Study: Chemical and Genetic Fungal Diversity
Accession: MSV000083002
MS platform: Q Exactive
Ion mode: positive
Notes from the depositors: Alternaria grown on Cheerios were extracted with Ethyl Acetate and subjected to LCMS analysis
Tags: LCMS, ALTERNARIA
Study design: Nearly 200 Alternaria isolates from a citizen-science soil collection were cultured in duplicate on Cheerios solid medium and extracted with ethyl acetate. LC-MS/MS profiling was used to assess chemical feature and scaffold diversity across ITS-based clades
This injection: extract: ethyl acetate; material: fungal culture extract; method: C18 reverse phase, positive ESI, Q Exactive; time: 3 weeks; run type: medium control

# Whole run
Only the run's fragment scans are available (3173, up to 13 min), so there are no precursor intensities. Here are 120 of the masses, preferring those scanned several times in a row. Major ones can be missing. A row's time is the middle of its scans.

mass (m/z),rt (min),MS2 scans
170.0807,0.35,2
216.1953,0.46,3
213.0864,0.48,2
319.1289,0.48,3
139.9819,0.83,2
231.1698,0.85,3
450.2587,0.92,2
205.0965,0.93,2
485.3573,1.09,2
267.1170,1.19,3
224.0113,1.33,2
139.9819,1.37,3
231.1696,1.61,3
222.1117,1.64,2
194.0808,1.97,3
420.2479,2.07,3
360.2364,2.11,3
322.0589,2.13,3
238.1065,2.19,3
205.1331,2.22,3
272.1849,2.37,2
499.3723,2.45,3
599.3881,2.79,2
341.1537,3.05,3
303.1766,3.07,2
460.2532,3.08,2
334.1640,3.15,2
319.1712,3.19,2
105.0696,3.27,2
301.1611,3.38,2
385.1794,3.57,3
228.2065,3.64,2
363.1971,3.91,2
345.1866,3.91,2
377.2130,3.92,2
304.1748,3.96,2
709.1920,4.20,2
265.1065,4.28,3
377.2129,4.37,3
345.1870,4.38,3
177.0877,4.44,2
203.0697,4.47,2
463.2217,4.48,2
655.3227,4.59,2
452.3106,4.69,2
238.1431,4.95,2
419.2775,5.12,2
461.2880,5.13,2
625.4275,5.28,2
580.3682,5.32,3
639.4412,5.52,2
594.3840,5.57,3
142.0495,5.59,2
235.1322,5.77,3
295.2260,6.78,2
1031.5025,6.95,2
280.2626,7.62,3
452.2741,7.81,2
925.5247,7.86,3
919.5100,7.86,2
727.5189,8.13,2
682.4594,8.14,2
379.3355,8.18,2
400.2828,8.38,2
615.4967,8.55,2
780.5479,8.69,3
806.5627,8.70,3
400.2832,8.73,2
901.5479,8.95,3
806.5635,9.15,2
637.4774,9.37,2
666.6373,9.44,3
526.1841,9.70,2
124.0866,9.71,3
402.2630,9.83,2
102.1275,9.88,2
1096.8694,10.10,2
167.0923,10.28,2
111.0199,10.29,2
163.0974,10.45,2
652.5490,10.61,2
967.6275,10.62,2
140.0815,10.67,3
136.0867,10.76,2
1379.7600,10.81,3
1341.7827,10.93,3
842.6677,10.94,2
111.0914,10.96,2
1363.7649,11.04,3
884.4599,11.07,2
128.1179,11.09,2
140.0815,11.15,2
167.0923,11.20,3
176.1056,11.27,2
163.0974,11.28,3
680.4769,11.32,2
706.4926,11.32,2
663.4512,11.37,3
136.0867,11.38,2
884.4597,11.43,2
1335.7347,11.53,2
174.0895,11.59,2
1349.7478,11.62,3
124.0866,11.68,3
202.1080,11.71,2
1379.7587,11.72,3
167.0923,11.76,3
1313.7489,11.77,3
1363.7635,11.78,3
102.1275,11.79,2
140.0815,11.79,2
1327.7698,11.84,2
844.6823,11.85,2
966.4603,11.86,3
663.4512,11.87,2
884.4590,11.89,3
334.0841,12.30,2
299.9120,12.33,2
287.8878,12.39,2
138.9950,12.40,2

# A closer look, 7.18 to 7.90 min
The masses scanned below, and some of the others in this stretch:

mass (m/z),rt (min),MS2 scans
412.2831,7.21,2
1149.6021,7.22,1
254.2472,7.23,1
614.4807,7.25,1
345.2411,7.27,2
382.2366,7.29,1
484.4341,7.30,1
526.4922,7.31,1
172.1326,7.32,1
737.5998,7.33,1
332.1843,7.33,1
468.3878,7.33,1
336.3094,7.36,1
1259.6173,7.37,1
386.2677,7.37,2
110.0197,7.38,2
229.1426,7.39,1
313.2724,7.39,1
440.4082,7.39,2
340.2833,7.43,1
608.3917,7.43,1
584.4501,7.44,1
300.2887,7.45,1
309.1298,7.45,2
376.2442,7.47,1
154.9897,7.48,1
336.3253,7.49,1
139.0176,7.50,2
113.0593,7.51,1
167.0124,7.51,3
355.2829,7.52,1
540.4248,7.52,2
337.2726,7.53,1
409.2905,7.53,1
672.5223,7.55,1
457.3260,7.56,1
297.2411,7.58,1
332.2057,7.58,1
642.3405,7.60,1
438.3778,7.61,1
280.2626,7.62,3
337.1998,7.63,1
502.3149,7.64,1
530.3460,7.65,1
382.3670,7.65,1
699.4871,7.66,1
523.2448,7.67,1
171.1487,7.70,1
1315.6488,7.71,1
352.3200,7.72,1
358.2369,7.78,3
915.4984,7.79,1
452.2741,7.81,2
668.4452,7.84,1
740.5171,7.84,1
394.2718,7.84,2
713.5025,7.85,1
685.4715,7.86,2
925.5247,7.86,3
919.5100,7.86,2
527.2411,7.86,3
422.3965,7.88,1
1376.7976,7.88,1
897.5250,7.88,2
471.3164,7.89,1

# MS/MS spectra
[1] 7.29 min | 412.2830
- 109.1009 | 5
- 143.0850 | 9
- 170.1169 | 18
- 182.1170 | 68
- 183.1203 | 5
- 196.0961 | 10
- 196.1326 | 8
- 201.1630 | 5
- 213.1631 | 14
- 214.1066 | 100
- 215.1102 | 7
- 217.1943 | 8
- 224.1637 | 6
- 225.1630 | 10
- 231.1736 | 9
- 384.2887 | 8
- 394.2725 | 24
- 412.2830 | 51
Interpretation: Composition C26H38NO3+; not identified further. Class: Prenol lipids.
Peak formulas, by exact mass:
412.2830 C26H38NO3+ precursor
394.2725 C26H36NO2+ (H2O lost)
384.2887 C25H38NO2+ (CO lost)
231.1736 C16H23O+ (C10H15NO2 lost)
225.1630 C17H21+ (C9H17NO3 lost)
224.1637 C13H22NO2+ (C13H16O lost)
217.1943 C16H25+ (C10H13NO3 lost)
213.1631 C16H21+ (C10H17NO3 lost)
201.1630 C15H21+
196.1326 C11H18NO2+
196.0961 C10H14NO3+
182.1170 C10H16NO2+
170.1169 C9H16NO2+
143.0850 C11H11+
109.1009 C8H13+

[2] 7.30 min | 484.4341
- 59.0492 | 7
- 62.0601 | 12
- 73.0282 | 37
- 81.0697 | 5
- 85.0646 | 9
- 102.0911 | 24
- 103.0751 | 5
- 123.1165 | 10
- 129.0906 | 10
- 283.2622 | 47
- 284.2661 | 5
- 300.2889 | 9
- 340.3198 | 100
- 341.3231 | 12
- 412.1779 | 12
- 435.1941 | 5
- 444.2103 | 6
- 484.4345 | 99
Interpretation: Best ion formula, uncertain: C29H58NO4+.
Peak formulas, by exact mass:
484.4345 C29H58NO4+ precursor
340.3198 C21H42NO2+ (C8H16O2 lost)
300.2889 C18H38NO2+ (C11H20O2 lost)
283.2622 C18H35O2+
129.0906 C7H13O2+
123.1165 C9H15+
103.0751 C5H11O2+
102.0911 C5H12NO+
85.0646 C5H9O+
81.0697 C6H9+
73.0282 C3H5O2+
62.0601 C2H8NO+
59.0492 C3H7O+

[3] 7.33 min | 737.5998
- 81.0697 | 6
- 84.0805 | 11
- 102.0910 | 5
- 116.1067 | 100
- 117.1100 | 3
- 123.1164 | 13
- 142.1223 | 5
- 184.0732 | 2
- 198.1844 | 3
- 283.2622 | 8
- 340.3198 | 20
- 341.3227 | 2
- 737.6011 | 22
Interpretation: By mass alone: 142.1223 C8H16NO+, 123.1164 C9H15+, 116.1067 C6H14NO+, 84.0805 C5H10N+, 81.0697 C6H9+. Formula candidates: C43H81N2O7+, score 0.14. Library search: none.

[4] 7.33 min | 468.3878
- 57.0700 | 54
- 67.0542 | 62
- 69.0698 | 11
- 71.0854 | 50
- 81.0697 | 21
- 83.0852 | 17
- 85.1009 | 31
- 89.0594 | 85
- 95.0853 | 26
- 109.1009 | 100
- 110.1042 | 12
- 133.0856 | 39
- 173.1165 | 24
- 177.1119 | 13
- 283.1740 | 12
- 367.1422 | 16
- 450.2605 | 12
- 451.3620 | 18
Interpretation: Likely formula C24H50O7 ([M+NH4]+, ion C24H54NO7+). Class: Organooxygen compounds. This scan alone may not settle the call.
Structure candidates for C24H50O7 [M+NH4]+, most likely first:
45% Hexaethylene glycol monododecyl ether, CCCCCCCCCCCCOCCOCCOCCOCCOCCOCCO
55% none of these
Peak formulas, by exact mass:
451.3620 C24H51O7+ (NH3 lost)
283.1740 C12H27O7+ (C12H27N lost)
173.1165 C9H17O3+
109.1009 C8H13+
95.0853 C7H11+
85.1009 C6H13+
83.0852 C6H11+
81.0697 C6H9+
71.0854 C5H11+
69.0698 C5H9+
67.0542 C5H7+
57.0700 C4H9+

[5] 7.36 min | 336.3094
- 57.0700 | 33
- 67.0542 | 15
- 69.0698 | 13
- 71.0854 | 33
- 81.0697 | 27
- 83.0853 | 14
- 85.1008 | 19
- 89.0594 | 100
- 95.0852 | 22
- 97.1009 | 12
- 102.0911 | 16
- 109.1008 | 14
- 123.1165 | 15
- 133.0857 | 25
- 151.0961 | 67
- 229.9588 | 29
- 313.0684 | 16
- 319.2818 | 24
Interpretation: [M+NH4]+ of C18H38O4; probably Triethylene Glycol Monododecyl Ether, CCCCCCCCCCCCOCCOCCOCCO or a near isomer.
Peak formulas, by exact mass:
151.0961 C6H15O4+ (C12H27N lost)
123.1165 C9H15+
109.1008 C8H13+
97.1009 C7H13+
95.0852 C7H11+
85.1008 C6H13+
83.0853 C6H11+
81.0697 C6H9+
71.0854 C5H11+
69.0698 C5H9+
67.0542 C5H7+
57.0700 C4H9+

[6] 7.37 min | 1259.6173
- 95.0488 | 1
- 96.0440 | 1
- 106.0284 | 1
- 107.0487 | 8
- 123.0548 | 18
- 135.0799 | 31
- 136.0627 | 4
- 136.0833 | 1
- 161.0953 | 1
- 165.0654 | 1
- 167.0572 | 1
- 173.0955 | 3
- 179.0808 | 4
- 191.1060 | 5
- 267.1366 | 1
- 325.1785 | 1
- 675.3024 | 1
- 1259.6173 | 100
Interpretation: By mass alone: 135.0799 C9H11O+, 123.0548 C6H7N2O+, 107.0487 C7H7O+. No confident formula. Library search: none.

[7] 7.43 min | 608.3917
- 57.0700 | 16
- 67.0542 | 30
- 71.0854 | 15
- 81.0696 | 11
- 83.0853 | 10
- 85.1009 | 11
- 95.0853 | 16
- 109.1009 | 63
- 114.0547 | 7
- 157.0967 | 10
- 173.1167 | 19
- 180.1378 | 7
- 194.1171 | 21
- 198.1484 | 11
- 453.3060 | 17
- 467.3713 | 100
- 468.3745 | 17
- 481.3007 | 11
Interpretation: Likely the lipid PE 25:1;O (C30H58NO9P, [M+H]+).
Peak formulas, by exact mass:
467.3713 C28H51O5+ (C2H8NO4P lost)
198.1484 C11H20NO2+
194.1171 C11H16NO2+
180.1378 C11H18NO+
173.1167 C9H17O3+
114.0547 C5H8NO2+
109.1009 C8H13+
95.0853 C7H11+
85.1009 C6H13+
83.0853 C6H11+
81.0696 C6H9+
71.0854 C5H11+
67.0542 C5H7+
57.0700 C4H9+

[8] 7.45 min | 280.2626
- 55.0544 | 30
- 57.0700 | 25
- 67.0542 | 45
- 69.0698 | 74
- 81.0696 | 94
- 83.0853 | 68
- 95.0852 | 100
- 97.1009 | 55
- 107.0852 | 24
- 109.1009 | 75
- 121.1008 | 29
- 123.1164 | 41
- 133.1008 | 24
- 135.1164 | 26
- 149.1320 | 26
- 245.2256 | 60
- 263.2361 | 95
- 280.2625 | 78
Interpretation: Tentatively the lipid FA 18:2 amide (C18H33NO, [M+H]+).
Peak formulas, by exact mass:
280.2625 C18H34NO+ precursor
263.2361 C18H31O+ (NH3 lost)
245.2256 C18H29+ (H2O + NH3 lost)
149.1320 C11H17+ (C7H17NO lost)
135.1164 C10H15+ (C8H19NO lost)
133.1008 C10H13+
123.1164 C9H15+ (C9H19NO lost)
121.1008 C9H13+ (C9H21NO lost)
109.1009 C8H13+ (C10H21NO lost)
107.0852 C8H11+ (C10H23NO lost)
97.1009 C7H13+ (C11H21NO lost)
95.0852 C7H11+ (C11H23NO lost)
83.0853 C6H11+ (C12H23NO lost)
81.0696 C6H9+ (C12H25NO lost)
69.0698 C5H9+
67.0542 C5H7+
57.0700 C4H9+
55.0544 C4H7+

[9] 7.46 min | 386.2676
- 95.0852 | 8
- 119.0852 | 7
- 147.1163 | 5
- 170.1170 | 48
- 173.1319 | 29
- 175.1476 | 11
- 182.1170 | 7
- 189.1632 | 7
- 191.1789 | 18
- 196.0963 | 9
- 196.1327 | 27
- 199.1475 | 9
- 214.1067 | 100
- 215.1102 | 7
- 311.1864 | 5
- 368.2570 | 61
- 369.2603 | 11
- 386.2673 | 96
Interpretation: Likely formula C24H35NO3 ([M+H]+, ion C24H36NO3+).
Peak formulas, by exact mass:
386.2673 C24H36NO3+ precursor
368.2570 C24H34NO2+ (H2O lost)
199.1475 C15H19+ (C9H17NO3 lost)
196.1327 C11H18NO2+ (C13H18O lost)
196.0963 C10H14NO3+ (C14H22 lost)
191.1789 C14H23+ (C10H13NO3 lost)
189.1632 C14H21+ (C10H15NO3 lost)
182.1170 C10H16NO2+
175.1476 C13H19+
173.1319 C13H17+
170.1170 C9H16NO2+
147.1163 C11H15+
119.0852 C9H11+
95.0852 C7H11+

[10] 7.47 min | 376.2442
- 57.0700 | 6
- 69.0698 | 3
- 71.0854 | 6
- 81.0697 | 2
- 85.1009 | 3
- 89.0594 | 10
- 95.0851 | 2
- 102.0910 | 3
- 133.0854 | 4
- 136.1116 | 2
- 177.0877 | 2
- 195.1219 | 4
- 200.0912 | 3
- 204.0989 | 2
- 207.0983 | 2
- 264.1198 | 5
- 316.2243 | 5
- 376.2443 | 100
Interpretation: Best ion formula, uncertain: C20H35NNaO4+.
Peak formulas, by exact mass:
376.2443 C20H35NNaO4+ precursor
316.2243 C18H31NNaO2+ (C2H4O2 lost)
264.1198 C12H19NNaO4+ (C8H16 lost)
207.0983 C10H16NaO3+ (C10H19NO lost)
204.0989 C10H15NNaO2+ (C10H20O2 lost)
200.0912 C9H14NO4+ (C11H21Na lost)
177.0877 C9H14NaO2+ (C11H21NO2 lost)
136.1116 C9H14N+
102.0910 C5H12NO+
95.0851 C7H11+
85.1009 C6H13+
81.0697 C6H9+
71.0854 C5H11+
69.0698 C5H9+
57.0700 C4H9+

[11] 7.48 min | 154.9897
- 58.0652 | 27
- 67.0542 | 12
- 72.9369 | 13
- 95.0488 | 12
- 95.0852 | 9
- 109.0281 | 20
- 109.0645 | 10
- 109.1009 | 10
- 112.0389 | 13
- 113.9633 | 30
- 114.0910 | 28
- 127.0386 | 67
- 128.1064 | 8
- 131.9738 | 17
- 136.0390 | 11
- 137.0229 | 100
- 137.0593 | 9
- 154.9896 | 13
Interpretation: Probably not a sample metabolite as such: iron adduct ion, FeC4H7N2O+. This scan alone may not settle the call.

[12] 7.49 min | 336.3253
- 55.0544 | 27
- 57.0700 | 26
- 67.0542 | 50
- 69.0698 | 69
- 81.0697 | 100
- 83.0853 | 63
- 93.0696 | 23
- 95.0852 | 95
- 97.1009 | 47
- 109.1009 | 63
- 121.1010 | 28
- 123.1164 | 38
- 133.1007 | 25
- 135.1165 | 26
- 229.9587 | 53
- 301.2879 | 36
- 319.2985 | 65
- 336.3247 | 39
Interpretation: Tentatively the lipid FA 22:2 amide (C22H41NO, [M+H]+).
Peak formulas, by exact mass:
336.3247 C22H42NO+ precursor
319.2985 C22H39O+ (NH3 lost)
301.2879 C22H37+ (H2O + NH3 lost)
135.1165 C10H15+
133.1007 C10H13+
123.1164 C9H15+
121.1010 C9H13+
109.1009 C8H13+
97.1009 C7H13+
95.0852 C7H11+
93.0696 C7H9+
83.0853 C6H11+
81.0697 C6H9+
69.0698 C5H9+
67.0542 C5H7+
57.0700 C4H9+
55.0544 C4H7+

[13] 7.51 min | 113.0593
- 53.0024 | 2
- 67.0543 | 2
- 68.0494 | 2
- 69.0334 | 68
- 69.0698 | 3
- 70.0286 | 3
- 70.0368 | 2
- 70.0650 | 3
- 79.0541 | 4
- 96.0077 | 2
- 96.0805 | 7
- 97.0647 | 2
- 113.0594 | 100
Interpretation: [M+H-H2O]+ of C6H10O3; best candidate, uncertain: (Hydroxyethyl)methacrylate, C=C(C)C(=O)OCCO.
Structure candidates for C6H10O3 [M+H-H2O]+, most likely first:
67% (Hydroxyethyl)methacrylate, C=C(C)C(=O)OCCO
33% none of these
Peak formulas, by exact mass:
113.0594 C6H9O2+ precursor
69.0698 C5H9+ (CO2 lost)
69.0334 C4H5O+ (C2H4O lost)

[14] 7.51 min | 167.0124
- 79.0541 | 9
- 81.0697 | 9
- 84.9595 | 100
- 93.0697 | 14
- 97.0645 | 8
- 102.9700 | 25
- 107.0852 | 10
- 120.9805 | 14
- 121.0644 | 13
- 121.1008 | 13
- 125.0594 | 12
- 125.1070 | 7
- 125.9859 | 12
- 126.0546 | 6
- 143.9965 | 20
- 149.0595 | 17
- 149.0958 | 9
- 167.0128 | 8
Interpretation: Best ion formula, uncertain: C11H3O2+. May be an in-source fragment.

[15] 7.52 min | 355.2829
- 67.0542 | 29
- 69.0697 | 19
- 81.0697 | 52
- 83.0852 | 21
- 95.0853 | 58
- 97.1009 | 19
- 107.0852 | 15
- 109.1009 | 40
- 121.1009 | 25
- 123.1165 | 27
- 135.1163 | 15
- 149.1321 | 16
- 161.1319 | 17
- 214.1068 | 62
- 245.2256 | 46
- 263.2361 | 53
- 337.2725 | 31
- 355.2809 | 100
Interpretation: Losses from the precursor: H2O to 337.2725. By mass alone: 149.1321 C11H17+, 135.1163 C10H15+, 123.1165 C9H15+, 121.1009 C9H13+, 109.1009 C8H13+, 107.0852 C8H11+, 97.1009 C7H13+, 95.0853 C7H11+, 83.0852 C6H11+, 81.0697 C6H9+, 69.0697 C5H9+, 67.0542 C5H7+. No confident formula. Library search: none.

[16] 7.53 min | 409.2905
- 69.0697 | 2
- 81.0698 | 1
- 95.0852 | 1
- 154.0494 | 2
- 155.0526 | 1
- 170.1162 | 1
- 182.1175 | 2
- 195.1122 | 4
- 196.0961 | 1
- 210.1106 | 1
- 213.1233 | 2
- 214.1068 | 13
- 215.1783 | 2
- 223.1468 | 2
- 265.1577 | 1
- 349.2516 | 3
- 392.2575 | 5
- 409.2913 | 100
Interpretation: Composition C22H42NaO5+; not identified further. This ion alone may not settle the call.

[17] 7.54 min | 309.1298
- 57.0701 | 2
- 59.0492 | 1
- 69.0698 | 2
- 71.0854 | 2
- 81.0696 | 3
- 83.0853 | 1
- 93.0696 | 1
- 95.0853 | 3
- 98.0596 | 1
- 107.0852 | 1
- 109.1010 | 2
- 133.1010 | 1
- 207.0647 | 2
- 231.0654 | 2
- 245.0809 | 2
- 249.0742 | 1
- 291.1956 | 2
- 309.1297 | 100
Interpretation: Best ion formula, uncertain: C14H22NaO6+. This scan alone may not settle the call.
Peak formulas, by exact mass:
309.1297 C14H22NaO6+ precursor
207.0647 C11H11O4+
133.1010 C10H13+ (C4H9NaO6 lost)
109.1010 C8H13+
107.0852 C8H11+
95.0853 C7H11+
93.0696 C7H9+
83.0853 C6H11+
81.0696 C6H9+
71.0854 C5H11+
69.0698 C5H9+
59.0492 C3H7O+
57.0701 C4H9+

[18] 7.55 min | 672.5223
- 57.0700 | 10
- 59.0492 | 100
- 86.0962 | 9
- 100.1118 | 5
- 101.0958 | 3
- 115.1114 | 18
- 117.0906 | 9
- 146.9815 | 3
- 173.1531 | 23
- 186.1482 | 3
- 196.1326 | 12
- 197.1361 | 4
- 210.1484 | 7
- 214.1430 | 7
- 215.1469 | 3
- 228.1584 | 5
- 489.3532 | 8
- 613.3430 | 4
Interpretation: Likely formula C34H70O11 ([M+NH4]+, ion C34H74NO11+). Class: Organooxygen compounds.
Structure candidates for C34H70O11 [M+NH4]+, most likely first:
20% CCCCOC(C)COC(C)COC(C)COC(C)COC(C)COC(C)COC(C)COC(C)COC(C)COC(C)CO
18% CCCCOCC(C)OCC(C)OCC(C)OCC(C)OCC(C)OCC(C)OCC(C)OCC(C)OCC(C)OCC(C)O (in silico)
62% none of these
Peak formulas, by exact mass:
228.1584 C12H22NO3+
214.1430 C11H20NO3+
210.1484 C12H20NO2+
196.1326 C11H18NO2+
173.1531 C10H21O2+
117.0906 C6H13O2+
115.1114 C7H15O+
59.0492 C3H7O+
57.0700 C4H9+

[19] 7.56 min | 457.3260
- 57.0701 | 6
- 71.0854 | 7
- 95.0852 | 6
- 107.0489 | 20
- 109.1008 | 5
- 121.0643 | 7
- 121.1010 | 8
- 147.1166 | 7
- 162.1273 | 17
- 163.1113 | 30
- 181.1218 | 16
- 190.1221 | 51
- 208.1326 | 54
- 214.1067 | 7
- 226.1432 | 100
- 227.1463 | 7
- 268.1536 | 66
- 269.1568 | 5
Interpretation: Formula candidates: C24H45N2O6+, score 0.66. If C24H45N2O6+: fragment formulas: 268.1536 C14H22NO4+, 226.1432 C12H20NO3+, 214.1067 C10H16NO4+, 208.1326 C12H18NO2+, 190.1221 C12H16NO+, 181.1218 C11H17O2+, 163.1113 C11H15O+, 162.1273 C11H16N+, 147.1166 C11H15+, 121.1010 C9H13+, 121.0643 C8H9O+, 109.1008 C8H13+, 107.0489 C7H7O+, 95.0852 C7H11+, 71.0854 C5H11+, 57.0701 C4H9+. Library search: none.

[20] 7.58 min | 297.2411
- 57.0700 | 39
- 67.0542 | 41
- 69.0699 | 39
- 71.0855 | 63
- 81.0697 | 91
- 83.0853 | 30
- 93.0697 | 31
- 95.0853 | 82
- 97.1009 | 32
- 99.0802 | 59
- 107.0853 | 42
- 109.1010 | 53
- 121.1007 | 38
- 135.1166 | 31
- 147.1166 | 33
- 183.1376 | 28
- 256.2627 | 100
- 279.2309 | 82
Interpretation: Composition C18H33O3+; not identified further.
Peak formulas, by exact mass:
279.2309 C18H31O2+ (H2O lost)
183.1376 C11H19O2+ (C7H14O lost)
147.1166 C11H15+
135.1166 C10H15+ (C8H18O3 lost)
121.1007 C9H13+ (C9H20O3 lost)
109.1010 C8H13+ (C10H20O3 lost)
107.0853 C8H11+ (C10H22O3 lost)
99.0802 C6H11O+ (C12H22O2 lost)
97.1009 C7H13+
95.0853 C7H11+
93.0697 C7H9+
83.0853 C6H11+
81.0697 C6H9+
71.0855 C5H11+
69.0699 C5H9+
67.0542 C5H7+
57.0700 C4H9+

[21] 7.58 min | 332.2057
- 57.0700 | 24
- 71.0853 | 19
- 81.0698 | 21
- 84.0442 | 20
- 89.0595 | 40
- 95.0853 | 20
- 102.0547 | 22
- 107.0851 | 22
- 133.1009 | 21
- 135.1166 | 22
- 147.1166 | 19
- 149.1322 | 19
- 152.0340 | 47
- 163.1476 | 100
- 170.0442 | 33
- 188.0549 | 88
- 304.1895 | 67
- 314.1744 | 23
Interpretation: Best ion formula, uncertain: C16H30NO6+. The call may need more than this one scan.
Peak formulas, by exact mass:
188.0549 C7H10NO5+ (C9H20O lost)
170.0442 C7H8NO4+
163.1476 C12H19+ (C4H11NO6 lost)
152.0340 C7H6NO3+
149.1322 C11H17+ (C5H13NO6 lost)
147.1166 C11H15+
135.1166 C10H15+ (C6H15NO6 lost)
133.1009 C10H13+
107.0851 C8H11+
95.0853 C7H11+
89.0595 C4H9O2+
81.0698 C6H9+
71.0853 C5H11+
57.0700 C4H9+

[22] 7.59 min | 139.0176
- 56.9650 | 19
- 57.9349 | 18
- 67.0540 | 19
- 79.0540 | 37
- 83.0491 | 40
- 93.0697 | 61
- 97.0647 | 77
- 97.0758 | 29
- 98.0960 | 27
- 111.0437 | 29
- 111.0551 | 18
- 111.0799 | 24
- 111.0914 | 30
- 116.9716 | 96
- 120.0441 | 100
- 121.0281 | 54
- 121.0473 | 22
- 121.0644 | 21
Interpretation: No confident formula. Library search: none.

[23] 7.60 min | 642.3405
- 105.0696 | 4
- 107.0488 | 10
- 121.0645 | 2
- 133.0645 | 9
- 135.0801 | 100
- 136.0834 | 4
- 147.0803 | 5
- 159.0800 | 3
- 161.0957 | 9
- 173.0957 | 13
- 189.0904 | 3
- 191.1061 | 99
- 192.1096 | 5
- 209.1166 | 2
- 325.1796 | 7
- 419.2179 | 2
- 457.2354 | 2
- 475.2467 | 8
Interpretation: Likely CC(C)(c1ccc(OCC(O)COc2ccc(C(C)(C)c3ccc(OCC4CO4)cc3)cc2)cc1)c1ccc(OCC2CO2)cc1 (C39H44O7, [M+NH4]+). Class: Benzene and substituted derivatives.
Structure candidates for C39H44O7 [M+NH4]+, most likely first:
70% CC(C)(c1ccc(OCC(O)COc2ccc(C(C)(C)c3ccc(OCC4CO4)cc3)cc2)cc1)c1ccc(OCC2CO2)cc1
30% none of these
Peak formulas, by exact mass:
475.2467 C30H35O5+ (C9H13NO2 lost)
325.1796 C21H25O3+
191.1061 C12H15O2+ (*C(C)(C)c1ccc(OCC2CO2)cc1)
173.0957 C12H13O+
161.0957 C11H13O+
147.0803 C10H11O+
135.0801 C9H11O+
133.0645 C9H9O+
107.0488 C7H7O+

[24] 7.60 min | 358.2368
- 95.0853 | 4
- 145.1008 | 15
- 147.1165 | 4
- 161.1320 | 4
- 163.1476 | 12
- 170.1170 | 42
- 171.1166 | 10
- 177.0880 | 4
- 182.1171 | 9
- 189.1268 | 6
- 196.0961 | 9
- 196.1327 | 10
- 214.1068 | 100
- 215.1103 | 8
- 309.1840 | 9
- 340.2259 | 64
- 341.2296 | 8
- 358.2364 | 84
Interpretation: Losses from the precursor: H2O to 340.2259. By mass alone: 171.1166 C13H15+, 170.1170 C9H16NO2+, 163.1476 C12H19+, 145.1008 C11H13+. No confident formula. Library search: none.

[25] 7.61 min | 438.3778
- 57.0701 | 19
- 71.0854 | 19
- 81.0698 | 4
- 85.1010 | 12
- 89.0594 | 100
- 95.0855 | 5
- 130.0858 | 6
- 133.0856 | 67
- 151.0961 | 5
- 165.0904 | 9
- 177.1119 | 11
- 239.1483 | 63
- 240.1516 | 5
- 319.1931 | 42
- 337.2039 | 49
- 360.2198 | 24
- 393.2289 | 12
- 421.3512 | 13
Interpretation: Likely formula C23H48O6 ([M+NH4]+, ion C23H52NO6+). Class: Organooxygen compounds.
Structure candidates for C23H48O6 [M+NH4]+, most likely first:
14% 2-[2-[2-[2-(2-tridecoxyethoxy)ethoxy]ethoxy]ethoxy]ethanol, CCCCCCCCCCCCCOCCOCCOCCOCCOCCO
9% CCCCCCCCCCCC(C)OCCOCCOCCOCCOCCO (in silico)
3% CCCCCCCC(CCCCC)OCCOCCOCCOCCOCCO
74% none of these
Peak formulas, by exact mass:
421.3512 C23H49O6+ (NH3 lost)
239.1483 C10H23O6+ (C13H29N lost)
165.0904 C10H13O2+
151.0961 C6H15O4+
95.0855 C7H11+
85.1010 C6H13+
81.0698 C6H9+
71.0854 C5H11+
57.0701 C4H9+

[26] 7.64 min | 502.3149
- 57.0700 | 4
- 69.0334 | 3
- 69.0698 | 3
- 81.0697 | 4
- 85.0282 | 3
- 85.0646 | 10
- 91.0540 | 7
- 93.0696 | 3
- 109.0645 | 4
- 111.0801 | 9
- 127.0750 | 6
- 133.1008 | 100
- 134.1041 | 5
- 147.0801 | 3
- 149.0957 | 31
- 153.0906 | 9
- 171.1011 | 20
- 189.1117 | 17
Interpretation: [M+NH4]+ of C29H40O6; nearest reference CCCc1ccc(C2OC(C(O)CO)C3OC(c4ccc(CCC)cc4)OC(CCC)C3O2)cc1, or a close isomer. Belongs to Benzenoids > Benzene and substituted derivatives.
Peak formulas, by exact mass:
189.1117 C9H17O4+
171.1011 C9H15O3+
153.0906 C9H13O2+
149.0957 C10H13O+
147.0801 C10H11O+
133.1008 C10H13+
109.0645 C7H9O+
91.0540 C7H7+
85.0646 C5H9O+

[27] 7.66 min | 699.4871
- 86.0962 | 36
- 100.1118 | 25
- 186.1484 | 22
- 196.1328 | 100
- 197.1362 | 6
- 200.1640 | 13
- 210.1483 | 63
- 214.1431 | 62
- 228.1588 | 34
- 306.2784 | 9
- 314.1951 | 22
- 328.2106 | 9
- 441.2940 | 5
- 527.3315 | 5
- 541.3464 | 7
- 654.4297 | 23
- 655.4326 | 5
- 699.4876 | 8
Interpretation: Best ion formula, uncertain: C36H67N4O9+.
Peak formulas, by exact mass:
699.4876 C36H67N4O9+ precursor
654.4297 C34H60N3O9+ (C2H7N lost)
541.3464 C28H49N2O8+ (C8H18N2O lost)
527.3315 C27H47N2O8+ (C9H20N2O lost)
441.2940 C23H41N2O6+
328.2106 C17H30NO5+
314.1951 C16H28NO5+
306.2784 C20H36NO+
228.1588 C12H22NO3+
214.1431 C11H20NO3+
210.1483 C12H20NO2+
200.1640 C11H22NO2+
196.1328 C11H18NO2+
186.1484 C10H20NO2+
100.1118 C6H14N+
86.0962 C5H12N+

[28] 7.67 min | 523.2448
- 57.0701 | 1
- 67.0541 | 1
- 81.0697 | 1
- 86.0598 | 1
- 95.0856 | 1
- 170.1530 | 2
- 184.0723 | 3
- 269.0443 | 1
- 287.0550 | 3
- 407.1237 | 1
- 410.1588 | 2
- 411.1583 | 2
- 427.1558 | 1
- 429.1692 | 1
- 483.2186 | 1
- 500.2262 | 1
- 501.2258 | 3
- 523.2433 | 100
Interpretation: Appears at about the same time as scan 26, and together they fit one molecule, C29H40O6, as [M+NH4]+ there and [M+K]+ here. From this scan alone: By mass alone: 95.0856 C7H11+, 86.0598 C4H8NO+, 81.0697 C6H9+, 67.0541 C5H7+, 57.0701 C4H9+. No confident formula. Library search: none.

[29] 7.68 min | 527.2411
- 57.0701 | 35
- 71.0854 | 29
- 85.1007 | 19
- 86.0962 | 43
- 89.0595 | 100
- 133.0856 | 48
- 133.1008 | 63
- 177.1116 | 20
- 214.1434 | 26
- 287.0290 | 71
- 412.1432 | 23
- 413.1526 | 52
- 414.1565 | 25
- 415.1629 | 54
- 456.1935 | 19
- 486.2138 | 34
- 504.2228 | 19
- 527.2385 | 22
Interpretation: By mass alone: 133.1008 C10H13+, 133.0856 C6H13O3+, 89.0595 C4H9O2+, 86.0962 C5H12N+, 85.1007 C6H13+, 71.0854 C5H11+, 57.0701 C4H9+. No confident formula. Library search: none.

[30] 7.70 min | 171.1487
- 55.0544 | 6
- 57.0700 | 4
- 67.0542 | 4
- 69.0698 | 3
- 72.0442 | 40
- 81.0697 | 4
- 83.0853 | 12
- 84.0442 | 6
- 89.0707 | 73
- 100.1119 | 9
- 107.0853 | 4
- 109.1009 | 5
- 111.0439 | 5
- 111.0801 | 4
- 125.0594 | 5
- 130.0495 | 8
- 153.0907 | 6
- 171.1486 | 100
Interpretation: [M+H]+ of C9H18N2O; best candidate, uncertain: 3-Cyclohexyl-1,1-dimethylurea, CN(C)C(=O)NC1CCCCC1.
Structure candidates for C9H18N2O [M+H]+, most likely first:
61% 3-Cyclohexyl-1,1-dimethylurea, CN(C)C(=O)NC1CCCCC1
39% none of these
Peak formulas, by exact mass:
171.1486 C9H19N2O+ precursor
111.0801 C7H11O+ (C2H8N2 lost)
109.1009 C8H13+ (CH6N2O lost)
107.0853 C8H11+
100.1119 C6H14N+ (C3H5NO lost)
89.0707 C3H9N2O+ (C6H10 lost)
84.0442 C4H6NO+ (C5H13N lost)
83.0853 C6H11+ (C3H8N2O lost)
81.0697 C6H9+ (C3H10N2O lost)
72.0442 C3H6NO+ (C6H13N lost)
69.0698 C5H9+ (C4H10N2O lost)
67.0542 C5H7+ (C4H12N2O lost)
57.0700 C4H9+ (C5H10N2O lost)
55.0544 C4H7+ (C5H12N2O lost)

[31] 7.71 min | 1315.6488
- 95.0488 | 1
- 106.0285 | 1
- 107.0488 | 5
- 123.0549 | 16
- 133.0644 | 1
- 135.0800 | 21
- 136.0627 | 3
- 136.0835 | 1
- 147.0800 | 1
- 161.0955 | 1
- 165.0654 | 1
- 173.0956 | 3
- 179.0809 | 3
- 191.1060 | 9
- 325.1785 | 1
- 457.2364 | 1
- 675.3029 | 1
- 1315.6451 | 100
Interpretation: By mass alone: 135.0800 C9H11O+, 123.0549 C6H7N2O+, 107.0488 C7H7O+. No confident formula. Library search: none.

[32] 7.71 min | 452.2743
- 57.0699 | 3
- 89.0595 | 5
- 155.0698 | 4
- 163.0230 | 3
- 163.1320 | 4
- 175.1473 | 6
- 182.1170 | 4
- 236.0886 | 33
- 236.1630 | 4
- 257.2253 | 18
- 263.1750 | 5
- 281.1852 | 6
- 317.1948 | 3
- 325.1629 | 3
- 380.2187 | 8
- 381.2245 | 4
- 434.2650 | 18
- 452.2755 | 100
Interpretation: [M+Na]+ of C26H39NO4; probably Antibiotic PF 1052, CCC(C)C1C(=O)C(=C(O)C2C3C(C)CC(C)CC3C=CC2C2(C)OC2C)C(=O)N1C or a near isomer.
Structure candidates for C26H39NO4 [M+Na]+, most likely first:
26% Antibiotic PF 1052, CCC(C)C1C(=O)C(=C(O)C2C3C(C)CC(C)CC3C=CC2C2(C)OC2C)C(=O)N1C
4% C=C(C(C)O)C1C=CC2CC(C)CC(C)C2C1C(O)=C1C(=O)C(C(C)CC)N(C)C1=O
70% none of these
Peak formulas, by exact mass:
452.2755 C26H39NNaO4+ precursor
434.2650 C26H37NNaO3+ (H2O lost)
380.2187 C22H31NNaO3+ (C4H8O lost)
325.1629 C18H24NNaO3+•
257.2253 C19H29+ (C7H10NNaO4 lost)
236.1630 C14H22NO2+
236.0886 C10H15NNaO4+
182.1170 C10H16NO2+
175.1473 C13H19+
163.1320 C8H19O3+
163.0230 C6H6NNaO3+•
155.0698 C8H11O3+
57.0699 C4H9+

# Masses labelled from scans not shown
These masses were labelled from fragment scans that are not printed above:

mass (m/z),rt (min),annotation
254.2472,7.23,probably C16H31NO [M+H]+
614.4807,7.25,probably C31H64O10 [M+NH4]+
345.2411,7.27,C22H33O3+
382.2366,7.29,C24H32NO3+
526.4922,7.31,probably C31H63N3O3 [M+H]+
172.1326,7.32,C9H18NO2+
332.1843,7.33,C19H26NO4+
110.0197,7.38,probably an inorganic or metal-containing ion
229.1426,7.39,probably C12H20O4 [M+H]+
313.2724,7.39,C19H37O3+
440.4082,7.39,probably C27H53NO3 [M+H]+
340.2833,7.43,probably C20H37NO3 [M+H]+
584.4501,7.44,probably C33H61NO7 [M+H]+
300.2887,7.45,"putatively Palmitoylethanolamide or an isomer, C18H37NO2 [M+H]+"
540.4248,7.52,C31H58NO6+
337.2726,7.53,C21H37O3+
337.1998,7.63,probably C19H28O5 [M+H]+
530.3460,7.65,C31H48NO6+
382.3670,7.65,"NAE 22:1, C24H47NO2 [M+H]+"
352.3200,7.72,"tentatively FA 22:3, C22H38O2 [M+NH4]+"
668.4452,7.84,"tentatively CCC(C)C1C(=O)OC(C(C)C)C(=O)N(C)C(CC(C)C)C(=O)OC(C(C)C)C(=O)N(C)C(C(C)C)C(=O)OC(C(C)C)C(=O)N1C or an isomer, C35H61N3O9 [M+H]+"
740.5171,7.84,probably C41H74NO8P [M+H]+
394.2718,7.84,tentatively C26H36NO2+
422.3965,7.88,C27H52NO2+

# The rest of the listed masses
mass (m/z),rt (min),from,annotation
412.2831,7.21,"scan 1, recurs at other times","C26H38NO3+ (perhaps background, or a peak's tail)"
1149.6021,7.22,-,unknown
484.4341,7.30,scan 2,tentatively C29H58NO4+
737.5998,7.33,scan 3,unknown
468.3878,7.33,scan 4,probably C24H50O7 [M+NH4]+
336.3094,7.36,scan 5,"likely Triethylene Glycol Monododecyl Ether or an isomer, C18H38O4 [M+NH4]+, usually a lab contaminant"
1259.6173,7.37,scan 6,unknown
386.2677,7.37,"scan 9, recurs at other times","probably C24H35NO3 [M+H]+ (perhaps background, or a peak's tail)"
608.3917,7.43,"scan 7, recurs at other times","likely PE 25:1;O, C30H58NO9P [M+H]+ (perhaps background, or a peak's tail)"
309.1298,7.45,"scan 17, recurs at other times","tentatively C14H22NaO6+ (perhaps background, or a peak's tail)"
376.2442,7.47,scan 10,tentatively C20H35NNaO4+
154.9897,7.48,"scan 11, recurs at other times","probably an iron adduct ion (perhaps background, or a peak's tail)"
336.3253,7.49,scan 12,"tentatively FA 22:2 amide, C22H41NO [M+H]+, usually a lab contaminant"
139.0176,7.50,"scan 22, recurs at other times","unknown (perhaps background, or a peak's tail)"
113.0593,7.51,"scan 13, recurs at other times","tentatively (Hydroxyethyl)methacrylate, C6H10O3 [M+H-H2O]+, usually a lab contaminant (perhaps background, or a peak's tail)"
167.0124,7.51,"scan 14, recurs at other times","tentatively C11H3O2+ (perhaps background, or a peak's tail)"
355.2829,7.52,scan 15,unknown
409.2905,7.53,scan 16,probably C22H42NaO5+
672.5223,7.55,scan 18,probably C34H70O11 [M+NH4]+
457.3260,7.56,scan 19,unknown
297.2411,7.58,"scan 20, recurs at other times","C18H33O3+ (perhaps background, or a peak's tail)"
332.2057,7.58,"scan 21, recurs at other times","tentatively C16H30NO6+ (perhaps background, or a peak's tail)"
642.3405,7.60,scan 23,"likely CC(C)(c1ccc(OCC(O)COc2ccc(C(C)(C)c3ccc(OCC4CO4)cc3)cc2)cc1)c1ccc(OCC2CO2)cc1, C39H44O7 [M+NH4]+, usually a lab contaminant"
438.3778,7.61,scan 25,probably C23H48O6 [M+NH4]+
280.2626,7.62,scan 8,"tentatively FA 18:2 amide, C18H33NO [M+H]+"
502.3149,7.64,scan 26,"tentatively CCCc1ccc(C2OC(C(O)CO)C3OC(c4ccc(CCC)cc4)OC(CCC)C3O2)cc1 or an isomer, C29H40O6 [M+NH4]+"
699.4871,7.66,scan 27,tentatively C36H67N4O9+
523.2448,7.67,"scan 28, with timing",probably [M+K]+ of the molecule that gives 502.3149 (C29H40O6)
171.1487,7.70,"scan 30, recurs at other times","tentatively 3-Cyclohexyl-1,1-dimethylurea, C9H18N2O [M+H]+ (perhaps background, or a peak's tail)"
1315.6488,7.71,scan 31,unknown
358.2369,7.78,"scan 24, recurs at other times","unknown (perhaps background, or a peak's tail)"
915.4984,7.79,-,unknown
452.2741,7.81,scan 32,"likely Antibiotic PF 1052 or an isomer, C26H39NO4 [M+Na]+"
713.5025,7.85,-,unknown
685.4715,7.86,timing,probably [M+NH4]+ of the molecule that gives 668.4452 (C35H61N3O9)
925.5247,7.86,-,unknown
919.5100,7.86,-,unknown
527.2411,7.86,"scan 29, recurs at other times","unknown (perhaps background, or a peak's tail)"
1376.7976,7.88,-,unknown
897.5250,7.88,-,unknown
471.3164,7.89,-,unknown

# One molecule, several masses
- At 7.64 min, 2 masses probably come from one molecule, tentatively CCCc1ccc(C2OC(C(O)CO)C3OC(c4ccc(CCC)cc4)OC(CCC)C3O2)cc1 or an isomer (C29H40O6): 502.3149 [M+NH4]+ and 523.2448 [M+K]+.
- At 7.84 min, 2 masses probably come from one molecule, tentatively CCC(C)C1C(=O)OC(C(C)C)C(=O)N(C)C(CC(C)C)C(=O)OC(C(C)C)C(=O)N(C)C(C(C)C)C(=O)OC(C(C)C)C(=O)N1C or an isomer (C35H61N3O9): 668.4452 [M+H]+ and 685.4715 [M+NH4]+.